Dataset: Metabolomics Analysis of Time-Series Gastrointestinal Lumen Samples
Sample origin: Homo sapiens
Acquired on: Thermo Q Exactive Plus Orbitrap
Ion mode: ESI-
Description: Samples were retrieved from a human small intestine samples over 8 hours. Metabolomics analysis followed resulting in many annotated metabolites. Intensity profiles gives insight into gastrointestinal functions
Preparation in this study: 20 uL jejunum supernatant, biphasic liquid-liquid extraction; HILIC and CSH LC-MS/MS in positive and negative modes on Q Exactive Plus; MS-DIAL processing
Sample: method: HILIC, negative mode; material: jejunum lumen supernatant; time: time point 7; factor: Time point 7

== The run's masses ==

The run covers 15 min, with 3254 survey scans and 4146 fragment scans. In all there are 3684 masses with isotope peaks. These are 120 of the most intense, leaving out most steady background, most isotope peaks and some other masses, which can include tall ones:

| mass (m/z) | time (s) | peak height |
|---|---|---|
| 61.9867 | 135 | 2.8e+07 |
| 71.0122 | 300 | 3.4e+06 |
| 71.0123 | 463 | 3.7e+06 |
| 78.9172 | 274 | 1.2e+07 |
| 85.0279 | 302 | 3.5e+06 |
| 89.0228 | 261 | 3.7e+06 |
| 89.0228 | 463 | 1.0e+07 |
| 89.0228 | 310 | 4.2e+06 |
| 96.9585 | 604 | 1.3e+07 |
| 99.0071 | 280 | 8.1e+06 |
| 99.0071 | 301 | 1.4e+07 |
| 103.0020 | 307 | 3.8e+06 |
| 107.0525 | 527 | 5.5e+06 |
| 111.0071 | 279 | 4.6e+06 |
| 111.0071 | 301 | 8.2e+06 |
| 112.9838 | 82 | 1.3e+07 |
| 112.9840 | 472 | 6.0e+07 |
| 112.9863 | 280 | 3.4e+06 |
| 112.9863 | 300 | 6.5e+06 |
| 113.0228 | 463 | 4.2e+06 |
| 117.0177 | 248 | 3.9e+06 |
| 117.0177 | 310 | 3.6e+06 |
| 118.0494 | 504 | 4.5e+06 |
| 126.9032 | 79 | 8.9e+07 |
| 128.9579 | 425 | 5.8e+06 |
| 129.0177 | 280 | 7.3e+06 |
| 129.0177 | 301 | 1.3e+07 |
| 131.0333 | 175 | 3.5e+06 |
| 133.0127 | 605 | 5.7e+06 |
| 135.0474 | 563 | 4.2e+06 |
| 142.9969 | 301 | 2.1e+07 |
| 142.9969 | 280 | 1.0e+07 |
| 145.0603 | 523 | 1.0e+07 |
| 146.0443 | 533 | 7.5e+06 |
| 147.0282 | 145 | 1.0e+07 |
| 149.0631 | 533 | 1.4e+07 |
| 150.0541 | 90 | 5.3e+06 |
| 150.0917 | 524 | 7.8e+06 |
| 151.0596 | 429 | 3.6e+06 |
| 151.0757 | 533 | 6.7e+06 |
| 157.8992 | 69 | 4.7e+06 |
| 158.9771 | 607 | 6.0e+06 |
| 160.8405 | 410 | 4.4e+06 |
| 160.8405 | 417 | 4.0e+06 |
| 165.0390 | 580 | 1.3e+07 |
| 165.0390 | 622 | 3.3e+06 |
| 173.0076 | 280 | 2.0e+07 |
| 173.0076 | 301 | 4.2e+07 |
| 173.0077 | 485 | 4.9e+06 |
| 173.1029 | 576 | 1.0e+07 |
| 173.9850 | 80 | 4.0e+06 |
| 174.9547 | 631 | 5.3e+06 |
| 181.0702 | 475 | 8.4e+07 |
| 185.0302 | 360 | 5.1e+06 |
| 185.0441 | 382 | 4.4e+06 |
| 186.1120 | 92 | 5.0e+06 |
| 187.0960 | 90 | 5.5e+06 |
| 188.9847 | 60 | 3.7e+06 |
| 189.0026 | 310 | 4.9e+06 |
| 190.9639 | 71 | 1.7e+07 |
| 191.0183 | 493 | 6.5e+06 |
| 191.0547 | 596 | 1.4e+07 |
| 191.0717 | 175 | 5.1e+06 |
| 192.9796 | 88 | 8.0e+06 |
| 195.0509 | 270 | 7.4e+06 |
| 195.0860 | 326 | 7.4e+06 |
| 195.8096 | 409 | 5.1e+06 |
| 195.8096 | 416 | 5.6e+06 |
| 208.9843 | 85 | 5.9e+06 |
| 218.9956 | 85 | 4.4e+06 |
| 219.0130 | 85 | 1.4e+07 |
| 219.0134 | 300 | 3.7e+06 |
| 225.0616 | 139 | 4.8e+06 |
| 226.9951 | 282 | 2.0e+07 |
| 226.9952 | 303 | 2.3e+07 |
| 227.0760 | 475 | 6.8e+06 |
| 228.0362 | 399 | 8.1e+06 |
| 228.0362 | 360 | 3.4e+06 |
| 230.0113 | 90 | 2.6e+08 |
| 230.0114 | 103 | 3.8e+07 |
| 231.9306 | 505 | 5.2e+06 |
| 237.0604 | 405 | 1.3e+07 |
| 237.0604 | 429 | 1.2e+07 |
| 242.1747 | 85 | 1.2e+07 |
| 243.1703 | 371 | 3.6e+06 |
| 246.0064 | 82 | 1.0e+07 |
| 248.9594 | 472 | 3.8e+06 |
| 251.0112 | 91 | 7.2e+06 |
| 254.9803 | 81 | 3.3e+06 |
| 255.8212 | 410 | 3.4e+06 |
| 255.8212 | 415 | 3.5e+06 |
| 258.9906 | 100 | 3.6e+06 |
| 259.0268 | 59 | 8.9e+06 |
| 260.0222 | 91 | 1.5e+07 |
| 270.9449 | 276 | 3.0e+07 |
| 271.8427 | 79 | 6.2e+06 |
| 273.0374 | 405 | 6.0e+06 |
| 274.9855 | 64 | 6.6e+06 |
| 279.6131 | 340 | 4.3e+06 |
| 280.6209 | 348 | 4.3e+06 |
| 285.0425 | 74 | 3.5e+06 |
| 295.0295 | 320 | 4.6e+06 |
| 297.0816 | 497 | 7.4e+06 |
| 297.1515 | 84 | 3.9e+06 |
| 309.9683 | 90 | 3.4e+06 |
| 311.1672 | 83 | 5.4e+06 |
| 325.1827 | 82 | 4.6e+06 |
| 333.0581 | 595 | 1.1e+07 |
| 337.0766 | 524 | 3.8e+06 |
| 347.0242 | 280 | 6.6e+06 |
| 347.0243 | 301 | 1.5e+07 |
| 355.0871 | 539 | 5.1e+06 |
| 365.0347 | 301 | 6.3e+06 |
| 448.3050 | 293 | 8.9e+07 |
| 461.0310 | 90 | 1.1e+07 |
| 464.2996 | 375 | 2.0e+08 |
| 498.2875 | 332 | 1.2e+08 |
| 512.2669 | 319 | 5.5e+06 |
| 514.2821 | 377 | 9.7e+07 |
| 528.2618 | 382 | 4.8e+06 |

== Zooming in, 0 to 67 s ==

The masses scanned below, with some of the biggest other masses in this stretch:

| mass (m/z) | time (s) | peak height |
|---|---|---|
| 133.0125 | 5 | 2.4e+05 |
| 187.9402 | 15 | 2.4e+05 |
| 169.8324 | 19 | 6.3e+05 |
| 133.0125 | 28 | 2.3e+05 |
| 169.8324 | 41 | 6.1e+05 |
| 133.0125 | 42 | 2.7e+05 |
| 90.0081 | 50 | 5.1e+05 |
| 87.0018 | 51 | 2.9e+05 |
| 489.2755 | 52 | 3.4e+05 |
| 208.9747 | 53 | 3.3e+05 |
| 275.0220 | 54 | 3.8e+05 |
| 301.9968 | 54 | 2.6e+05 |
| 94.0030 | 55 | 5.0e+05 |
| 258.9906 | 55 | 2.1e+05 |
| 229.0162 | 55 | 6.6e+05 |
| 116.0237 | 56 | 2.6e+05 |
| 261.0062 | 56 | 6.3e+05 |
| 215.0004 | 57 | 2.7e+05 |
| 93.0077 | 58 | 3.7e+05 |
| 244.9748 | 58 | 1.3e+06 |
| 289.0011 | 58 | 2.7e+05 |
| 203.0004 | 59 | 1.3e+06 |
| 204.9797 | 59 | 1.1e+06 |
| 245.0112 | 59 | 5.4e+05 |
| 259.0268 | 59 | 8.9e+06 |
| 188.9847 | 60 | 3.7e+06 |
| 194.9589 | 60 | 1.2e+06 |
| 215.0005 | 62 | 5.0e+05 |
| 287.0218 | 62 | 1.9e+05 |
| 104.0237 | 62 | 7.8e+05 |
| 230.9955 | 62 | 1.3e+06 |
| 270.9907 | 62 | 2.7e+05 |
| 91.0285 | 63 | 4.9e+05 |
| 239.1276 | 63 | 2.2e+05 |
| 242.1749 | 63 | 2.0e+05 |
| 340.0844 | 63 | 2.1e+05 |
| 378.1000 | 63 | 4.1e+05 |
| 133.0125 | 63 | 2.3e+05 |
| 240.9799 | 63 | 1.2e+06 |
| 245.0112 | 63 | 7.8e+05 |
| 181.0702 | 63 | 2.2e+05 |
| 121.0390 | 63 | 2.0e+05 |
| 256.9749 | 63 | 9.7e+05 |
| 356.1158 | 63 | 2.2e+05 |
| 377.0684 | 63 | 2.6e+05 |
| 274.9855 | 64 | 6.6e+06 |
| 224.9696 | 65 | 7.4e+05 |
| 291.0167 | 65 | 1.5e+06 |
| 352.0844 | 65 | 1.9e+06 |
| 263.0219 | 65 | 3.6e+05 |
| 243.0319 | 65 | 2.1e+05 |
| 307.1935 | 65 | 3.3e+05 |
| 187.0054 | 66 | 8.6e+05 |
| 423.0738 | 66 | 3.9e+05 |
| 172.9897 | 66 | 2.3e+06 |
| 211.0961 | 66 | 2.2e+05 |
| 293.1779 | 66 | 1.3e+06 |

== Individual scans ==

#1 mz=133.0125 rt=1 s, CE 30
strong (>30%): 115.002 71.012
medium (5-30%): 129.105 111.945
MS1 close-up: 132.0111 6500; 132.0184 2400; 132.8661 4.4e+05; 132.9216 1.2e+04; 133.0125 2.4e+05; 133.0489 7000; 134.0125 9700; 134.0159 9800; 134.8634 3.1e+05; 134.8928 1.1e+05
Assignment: Ion formula probably C4H5O5-. The spectrum may be mixed.
Annotated peaks:
  71.012 = C3H3O2- loss of CH2O3
  115.002 = C4H3O4- loss of H2O

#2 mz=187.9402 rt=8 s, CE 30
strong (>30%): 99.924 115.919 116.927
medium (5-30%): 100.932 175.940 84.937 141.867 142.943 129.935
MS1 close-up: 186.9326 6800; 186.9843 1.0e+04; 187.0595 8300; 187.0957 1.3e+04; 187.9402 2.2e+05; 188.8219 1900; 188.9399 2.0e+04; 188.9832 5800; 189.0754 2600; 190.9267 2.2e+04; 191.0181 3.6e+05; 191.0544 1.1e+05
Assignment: Likely inorganic or metal-containing ion.

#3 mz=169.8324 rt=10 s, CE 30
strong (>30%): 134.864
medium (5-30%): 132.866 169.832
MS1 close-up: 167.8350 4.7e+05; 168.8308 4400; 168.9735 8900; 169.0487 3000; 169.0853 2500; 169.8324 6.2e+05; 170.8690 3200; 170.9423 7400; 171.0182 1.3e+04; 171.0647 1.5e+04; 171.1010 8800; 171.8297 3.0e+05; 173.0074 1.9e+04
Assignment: Likely inorganic or metal-containing ion. This scan alone may not settle the call.

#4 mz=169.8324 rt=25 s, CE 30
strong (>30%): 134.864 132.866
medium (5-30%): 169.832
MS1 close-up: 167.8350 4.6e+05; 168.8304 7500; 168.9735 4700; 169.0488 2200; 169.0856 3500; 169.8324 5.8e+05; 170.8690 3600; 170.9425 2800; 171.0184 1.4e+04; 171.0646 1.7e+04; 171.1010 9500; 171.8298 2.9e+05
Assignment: Likely inorganic or metal-containing ion. This scan alone may not settle the call.

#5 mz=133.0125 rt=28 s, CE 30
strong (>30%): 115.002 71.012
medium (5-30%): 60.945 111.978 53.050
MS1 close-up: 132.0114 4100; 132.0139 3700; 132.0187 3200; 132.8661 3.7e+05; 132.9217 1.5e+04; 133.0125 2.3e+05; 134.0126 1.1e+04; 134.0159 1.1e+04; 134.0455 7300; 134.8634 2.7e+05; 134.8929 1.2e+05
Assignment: Ion formula probably C4H5O5-. The spectrum may be mixed.
Annotated peaks:
  71.012 = C3H3O2- loss of CH2O3
  115.002 = C4H3O4- loss of H2O

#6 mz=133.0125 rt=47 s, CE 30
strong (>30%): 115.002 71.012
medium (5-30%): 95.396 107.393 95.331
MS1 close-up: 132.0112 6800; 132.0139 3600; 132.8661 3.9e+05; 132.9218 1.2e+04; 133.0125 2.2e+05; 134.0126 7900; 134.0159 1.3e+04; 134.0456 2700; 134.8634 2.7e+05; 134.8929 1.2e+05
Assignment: Ion formula C4H5O5-; adduct and structure open. The spectrum may be mixed.
Annotated peaks:
  71.012 = C3H3O2- loss of CH2O3
  115.002 = C4H3O4- loss of H2O

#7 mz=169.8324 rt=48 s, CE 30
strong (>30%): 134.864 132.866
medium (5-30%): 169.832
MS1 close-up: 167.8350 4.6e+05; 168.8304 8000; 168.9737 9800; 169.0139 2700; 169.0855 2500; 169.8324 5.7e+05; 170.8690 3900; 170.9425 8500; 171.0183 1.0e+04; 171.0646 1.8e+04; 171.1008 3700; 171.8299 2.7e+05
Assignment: Likely inorganic or metal-containing ion. This scan alone may not settle the call.

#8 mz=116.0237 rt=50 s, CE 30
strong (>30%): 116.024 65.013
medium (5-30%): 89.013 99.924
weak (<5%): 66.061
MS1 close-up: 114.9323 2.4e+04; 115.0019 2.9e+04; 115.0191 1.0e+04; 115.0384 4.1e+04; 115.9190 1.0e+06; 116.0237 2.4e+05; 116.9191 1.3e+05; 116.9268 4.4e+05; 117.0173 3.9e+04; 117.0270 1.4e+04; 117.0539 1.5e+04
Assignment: Ion C6H2N3-, likely [M-H]- of C6H3N3; structure open. The spectrum may be mixed.

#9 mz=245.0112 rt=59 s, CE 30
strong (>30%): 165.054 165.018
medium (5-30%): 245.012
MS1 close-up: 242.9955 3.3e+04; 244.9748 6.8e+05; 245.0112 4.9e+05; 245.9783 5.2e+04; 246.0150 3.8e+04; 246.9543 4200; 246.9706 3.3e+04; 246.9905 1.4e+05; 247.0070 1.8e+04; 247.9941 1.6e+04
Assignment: Ion C9H9O6S-, likely [M-H]- of C9H10O6S; structure open. The spectrum may be mixed.
Annotated peaks:
  165.018 = C8H5O4- loss of CH4O2S
  165.054 = C9H9O3- loss of SO3
  245.012 = precursor

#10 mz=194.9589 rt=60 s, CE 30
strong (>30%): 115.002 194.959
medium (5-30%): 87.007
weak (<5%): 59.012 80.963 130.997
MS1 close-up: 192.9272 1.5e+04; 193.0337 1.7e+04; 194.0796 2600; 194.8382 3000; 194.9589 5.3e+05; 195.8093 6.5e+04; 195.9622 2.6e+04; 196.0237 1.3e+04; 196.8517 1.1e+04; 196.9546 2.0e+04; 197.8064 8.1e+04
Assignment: Ion formula probably C4H3O7S-.
Annotated peaks:
  59.012 = C2H3O2-
  87.007 = C3H3O3-
  115.002 = C4H3O4- loss of SO3
  194.959 = precursor

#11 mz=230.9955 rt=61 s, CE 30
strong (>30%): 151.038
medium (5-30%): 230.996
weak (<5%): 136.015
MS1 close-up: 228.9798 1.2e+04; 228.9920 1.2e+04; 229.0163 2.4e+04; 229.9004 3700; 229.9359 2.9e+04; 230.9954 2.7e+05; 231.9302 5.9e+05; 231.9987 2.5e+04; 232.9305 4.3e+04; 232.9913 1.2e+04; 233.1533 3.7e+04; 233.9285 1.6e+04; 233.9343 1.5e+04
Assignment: Ion C8H7O6S-, likely [M-H]- of C8H8O6S; structure open.
Annotated peaks:
  151.038 = C8H7O3- loss of SO3
  230.996 = precursor
Chance of each structure for C8H8O6S [M-H]-:
  methyl-4-hydroxybenzoate O-sulfate, COC(=O)c1ccc(OS(=O)(=O)O)cc1 49%
  Vanillin-4-sulfate, COc1cc(C=O)ccc1OS(=O)(=O)O 4%
  COC(=O)c1cccc(OS(=O)(=O)O)c1 (in silico) 3%
  not listed 44%

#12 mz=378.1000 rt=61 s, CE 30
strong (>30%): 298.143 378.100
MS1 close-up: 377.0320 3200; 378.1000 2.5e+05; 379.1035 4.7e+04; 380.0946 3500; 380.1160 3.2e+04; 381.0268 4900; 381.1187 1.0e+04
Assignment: Ion formula probably C18H20NO6S-.
Annotated peaks:
  298.143 = C18H20NO3- loss of SO3
  378.100 = precursor

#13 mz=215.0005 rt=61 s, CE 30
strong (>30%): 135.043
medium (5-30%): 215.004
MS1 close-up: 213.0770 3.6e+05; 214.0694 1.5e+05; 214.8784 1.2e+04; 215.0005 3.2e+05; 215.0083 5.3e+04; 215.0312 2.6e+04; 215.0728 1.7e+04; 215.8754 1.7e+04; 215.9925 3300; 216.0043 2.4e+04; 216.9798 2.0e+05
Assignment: Ion C8H7O5S-, likely [M-H]- of C8H8O5S; structure open. This scan alone may not settle the call.
Annotated peaks:
  135.043 = C8H7O2- loss of SO3
Chance of each structure for C8H8O5S [M-H]-:
  4-acetylphenyl hydrogen sulfate, CC(=O)c1ccc(OS(=O)(=O)O)cc1 19%
  2,3-dihydro-1-benzofuran-4-yl hydrogen sulfate, O=S(=O)(O)Oc1cccc2c1CCO2 8%
  3-acetylphenol sulfate, CC(=O)c1cccc(OS(=O)(=O)O)c1 7%
  not listed 66%

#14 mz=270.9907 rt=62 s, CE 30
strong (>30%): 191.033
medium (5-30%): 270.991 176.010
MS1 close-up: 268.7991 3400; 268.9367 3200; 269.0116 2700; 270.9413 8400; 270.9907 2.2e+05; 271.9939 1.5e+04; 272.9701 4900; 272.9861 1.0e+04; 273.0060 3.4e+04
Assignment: Ion formula probably C10H7O7S-.
Annotated peaks:
  191.033 = C10H7O4- loss of SO3
  270.991 = precursor

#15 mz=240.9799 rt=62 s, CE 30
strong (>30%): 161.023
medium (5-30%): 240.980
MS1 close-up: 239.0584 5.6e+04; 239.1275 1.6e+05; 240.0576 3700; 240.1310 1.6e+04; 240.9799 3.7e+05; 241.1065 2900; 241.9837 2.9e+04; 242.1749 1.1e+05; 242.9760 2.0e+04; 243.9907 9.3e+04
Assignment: Ion C9H5O6S-, likely [M-H]- of C9H6O6S; structure open.
Annotated peaks:
  161.023 = C9H5O3- loss of SO3
  240.980 = precursor
Chance of each structure for C9H6O6S [M-H]-:
  Umbelliferone sulfate, O=c1ccc2ccc(OS(=O)(=O)O)cc2o1 16%
  not listed 84%

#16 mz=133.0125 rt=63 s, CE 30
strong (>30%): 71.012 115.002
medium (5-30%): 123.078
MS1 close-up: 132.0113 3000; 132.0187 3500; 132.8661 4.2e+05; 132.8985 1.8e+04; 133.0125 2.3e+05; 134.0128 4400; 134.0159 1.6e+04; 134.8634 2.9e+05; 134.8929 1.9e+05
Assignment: Ion formula probably C4H5O5-. The spectrum may be mixed.
Annotated peaks:
  71.012 = C3H3O2- loss of CH2O3
  115.002 = C4H3O4- loss of H2O

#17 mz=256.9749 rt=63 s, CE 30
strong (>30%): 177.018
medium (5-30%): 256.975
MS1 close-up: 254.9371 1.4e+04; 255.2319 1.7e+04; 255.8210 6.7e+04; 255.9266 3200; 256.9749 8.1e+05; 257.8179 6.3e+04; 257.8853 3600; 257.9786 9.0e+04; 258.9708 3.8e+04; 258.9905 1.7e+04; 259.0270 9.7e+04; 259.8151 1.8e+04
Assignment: Ion formula C9H5O7S-; adduct and structure open. This scan alone may not settle the call.
Annotated peaks:
  177.018 = C9H5O4- loss of SO3
  256.975 = precursor
Chance of each structure for C9H6O7S [M-H]-:
  (7-hydroxy-2-oxochromen-6-yl) hydrogen sulfate, O=c1ccc2cc(OS(=O)(=O)O)c(O)cc2o1 11%
  not listed 89%

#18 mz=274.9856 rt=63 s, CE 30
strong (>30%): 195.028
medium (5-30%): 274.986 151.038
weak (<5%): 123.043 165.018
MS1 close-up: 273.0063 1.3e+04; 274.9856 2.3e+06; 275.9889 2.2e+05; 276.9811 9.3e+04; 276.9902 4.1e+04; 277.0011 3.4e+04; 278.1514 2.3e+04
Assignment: Ion C9H7O8S-, likely [M-H]- of C9H8O8S; structure open.
Annotated peaks:
  151.038 = C8H7O3-
  195.028 = C9H7O5- loss of SO3
  274.986 = precursor
Chance of each structure for C9H8O8S [M-H]-:
  3-[4-hydroxy-3-(sulfooxy)phenyl]-2-oxopropanoic acid, O=C(O)C(=O)Cc1ccc(O)c(OS(=O)(=O)O)c1 13%
  3-(4,5-dihydroxy-2-sulfooxyphenyl)prop-2-enoic acid, O=C(O)C=Cc1cc(O)c(O)cc1OS(=O)(=O)O 3%
  not listed 84%

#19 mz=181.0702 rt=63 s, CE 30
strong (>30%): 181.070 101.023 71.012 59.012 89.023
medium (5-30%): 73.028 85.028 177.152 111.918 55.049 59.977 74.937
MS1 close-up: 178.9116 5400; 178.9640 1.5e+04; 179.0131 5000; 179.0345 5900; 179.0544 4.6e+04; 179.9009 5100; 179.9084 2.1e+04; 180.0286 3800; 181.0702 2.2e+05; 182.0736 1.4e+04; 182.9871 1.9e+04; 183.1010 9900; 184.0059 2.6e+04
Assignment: Level 3: C6H14O6 | [M-H]- | Mannitol or isomer | OCC(O)C(O)C(O)C(O)CO. Class: Organic oxygen compounds > Organooxygen compounds.
Annotated peaks:
  59.012 = C2H3O2-
  71.012 = C3H3O2-
  73.028 = C3H5O2-
  85.028 = C4H5O2-
  89.023 = C3H5O3- loss of C3H8O3
  101.023 = C4H5O3-
  181.070 = precursor

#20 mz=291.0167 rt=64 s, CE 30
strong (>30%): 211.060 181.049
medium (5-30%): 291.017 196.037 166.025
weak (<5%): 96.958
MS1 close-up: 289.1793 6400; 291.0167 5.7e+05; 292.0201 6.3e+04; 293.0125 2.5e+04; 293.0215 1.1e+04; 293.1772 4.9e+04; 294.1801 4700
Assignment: Ion formula C10H11O8S-; adduct and structure open. Class: Organooxygen compounds.
Annotated peaks:
  181.049 = C9H9O4-
  211.060 = C10H11O5- loss of SO3
  291.017 = precursor

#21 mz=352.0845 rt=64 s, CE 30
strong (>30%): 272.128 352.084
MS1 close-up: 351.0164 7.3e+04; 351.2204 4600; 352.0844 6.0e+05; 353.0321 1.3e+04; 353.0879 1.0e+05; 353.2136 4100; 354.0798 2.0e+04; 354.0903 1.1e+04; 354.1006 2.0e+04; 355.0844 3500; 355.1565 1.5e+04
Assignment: Ion C16H18NO6S-, likely [M-H]- of C16H19NO6S; structure open.
Annotated peaks:
  272.128 = C16H18NO3- loss of SO3
  352.084 = precursor

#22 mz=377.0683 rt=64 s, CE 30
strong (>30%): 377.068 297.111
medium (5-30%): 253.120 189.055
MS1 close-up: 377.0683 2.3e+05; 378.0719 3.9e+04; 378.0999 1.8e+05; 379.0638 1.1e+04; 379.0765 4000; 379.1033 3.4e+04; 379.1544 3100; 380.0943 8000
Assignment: Ion C18H17O7S-, likely [M-H]- of C18H18O7S; structure open.
Annotated peaks:
  253.120 = C17H17O2-
  297.111 = C18H17O4- loss of SO3
  377.068 = precursor
Chance of each structure for C18H18O7S [M-H]-:
  Enterolactone 3''-sulfate, O=C1OCC(Cc2cccc(OS(=O)(=O)O)c2)C1Cc1cccc(O)c1 22%
  Enterolactone 3'-sulfate, O=C1OCC(Cc2cccc(O)c2)C1Cc1cccc(OS(=O)(=O)O)c1 22%
  not listed 56%

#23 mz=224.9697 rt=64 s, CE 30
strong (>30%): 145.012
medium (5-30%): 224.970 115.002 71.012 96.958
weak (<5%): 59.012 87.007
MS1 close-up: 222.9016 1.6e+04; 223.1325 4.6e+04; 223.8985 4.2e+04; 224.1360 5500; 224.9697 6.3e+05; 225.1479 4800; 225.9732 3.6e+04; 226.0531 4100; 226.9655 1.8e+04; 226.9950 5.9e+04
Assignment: Ion C5H5O8S-, likely [M-H]- of C5H6O8S; structure open.
Annotated peaks:
  71.012 = C3H3O2-
  96.958 = HO4S-
  115.002 = C4H3O4-
  145.012 = C5H5O5- loss of SO3
  224.970 = precursor
Chance of each structure for C5H6O8S [M-H]-:
  O=C1OC(CO)C(O)=C1OS(=O)(=O)O (in silico) 11%
  O=C1OC(CO)C(OS(=O)(=O)O)=C1O (in silico) 6%
  not listed 83%

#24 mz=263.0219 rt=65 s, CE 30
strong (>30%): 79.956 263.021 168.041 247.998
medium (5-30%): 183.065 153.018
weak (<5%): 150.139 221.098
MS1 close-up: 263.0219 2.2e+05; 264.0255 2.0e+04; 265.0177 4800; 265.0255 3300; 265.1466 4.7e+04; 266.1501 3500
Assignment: Ion C9H11O7S-, likely [M-H]- of C9H12O7S; structure open. Class: Organic sulfuric acids and derivatives.
Annotated peaks:
  153.018 = C7H5O4-
  183.065 = C9H11O4- loss of SO3
  263.021 = precursor
Chance of each structure for C9H12O7S [M-H]-:
  (3,4,5-trimethoxyphenyl) hydrogen sulfate, COc1cc(OS(=O)(=O)O)cc(OC)c1OC (in silico) 11%
  not listed 89%

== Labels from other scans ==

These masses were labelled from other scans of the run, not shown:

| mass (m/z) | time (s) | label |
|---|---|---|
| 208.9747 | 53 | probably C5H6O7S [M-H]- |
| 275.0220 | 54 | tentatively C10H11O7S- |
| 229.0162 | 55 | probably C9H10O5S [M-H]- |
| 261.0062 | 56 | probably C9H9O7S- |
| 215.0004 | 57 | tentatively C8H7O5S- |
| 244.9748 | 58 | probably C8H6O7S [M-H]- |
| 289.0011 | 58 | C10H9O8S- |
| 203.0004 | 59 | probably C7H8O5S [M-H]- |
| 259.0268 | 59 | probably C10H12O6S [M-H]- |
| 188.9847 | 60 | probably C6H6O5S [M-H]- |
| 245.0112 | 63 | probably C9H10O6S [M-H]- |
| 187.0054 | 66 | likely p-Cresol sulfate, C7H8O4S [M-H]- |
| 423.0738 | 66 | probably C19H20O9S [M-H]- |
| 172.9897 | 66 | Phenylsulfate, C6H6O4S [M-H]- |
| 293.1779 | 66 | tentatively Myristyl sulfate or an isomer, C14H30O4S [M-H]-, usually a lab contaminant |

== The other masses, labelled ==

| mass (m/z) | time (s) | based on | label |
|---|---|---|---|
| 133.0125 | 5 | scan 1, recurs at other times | tentatively C4H5O5- (the spectrum may be mixed) (perhaps background, or a peak's tail) |
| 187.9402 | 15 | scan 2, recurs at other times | probably an inorganic or metal-containing ion (perhaps background, or a peak's tail) |
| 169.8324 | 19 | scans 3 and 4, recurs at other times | probably an inorganic or metal-containing ion (perhaps background, or a peak's tail) |
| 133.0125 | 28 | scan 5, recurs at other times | tentatively C4H5O5- (the spectrum may be mixed) (perhaps background, or a peak's tail) |
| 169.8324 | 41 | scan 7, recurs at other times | probably an inorganic or metal-containing ion (perhaps background, or a peak's tail) |
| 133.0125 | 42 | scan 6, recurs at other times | C4H5O5- (the spectrum may be mixed) (perhaps background, or a peak's tail) |
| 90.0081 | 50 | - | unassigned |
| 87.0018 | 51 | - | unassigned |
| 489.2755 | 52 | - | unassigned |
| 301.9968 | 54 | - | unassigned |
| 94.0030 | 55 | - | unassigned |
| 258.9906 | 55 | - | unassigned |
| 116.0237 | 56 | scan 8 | probably C6H3N3 [M-H]- (the spectrum may be mixed) |
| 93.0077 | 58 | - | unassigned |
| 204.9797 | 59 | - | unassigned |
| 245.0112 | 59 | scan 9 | probably C9H10O6S [M-H]- (the spectrum may be mixed) |
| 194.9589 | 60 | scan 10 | tentatively C4H3O7S- |
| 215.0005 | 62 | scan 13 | probably C8H8O5S [M-H]- |
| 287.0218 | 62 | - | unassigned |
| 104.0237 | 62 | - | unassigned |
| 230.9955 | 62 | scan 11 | probably C8H8O6S [M-H]- |
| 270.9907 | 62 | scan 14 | tentatively C10H7O7S- |
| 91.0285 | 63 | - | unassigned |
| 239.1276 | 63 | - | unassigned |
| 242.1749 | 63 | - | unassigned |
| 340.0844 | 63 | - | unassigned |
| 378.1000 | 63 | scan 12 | tentatively C18H20NO6S- |
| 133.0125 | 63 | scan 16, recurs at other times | tentatively C4H5O5- (the spectrum may be mixed) (perhaps background, or a peak's tail) |
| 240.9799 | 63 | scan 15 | probably C9H6O6S [M-H]- |
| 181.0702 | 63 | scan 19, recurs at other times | tentatively Mannitol or an isomer, C6H14O6 [M-H]- (perhaps background, or a peak's tail) |
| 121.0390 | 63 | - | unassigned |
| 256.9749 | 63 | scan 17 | probably C9H5O7S- |
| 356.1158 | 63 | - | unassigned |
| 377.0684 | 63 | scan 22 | probably C18H18O7S [M-H]- |
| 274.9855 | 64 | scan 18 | probably C9H8O8S [M-H]- |
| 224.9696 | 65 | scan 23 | probably C5H6O8S [M-H]- |
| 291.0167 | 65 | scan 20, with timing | probably [M+HCOO]- of the molecule that gives 245.0112 (C9H10O6S) |
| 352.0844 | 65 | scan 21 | probably C16H19NO6S [M-H]- |
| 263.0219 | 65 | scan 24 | probably C9H12O7S [M-H]- |
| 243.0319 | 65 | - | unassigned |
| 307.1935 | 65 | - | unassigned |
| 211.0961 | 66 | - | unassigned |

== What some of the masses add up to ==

- At 63 s, 2 masses probably come from one molecule, C9H10O6S: 245.0112 [M-H]- and 291.0167 [M+HCOO]-.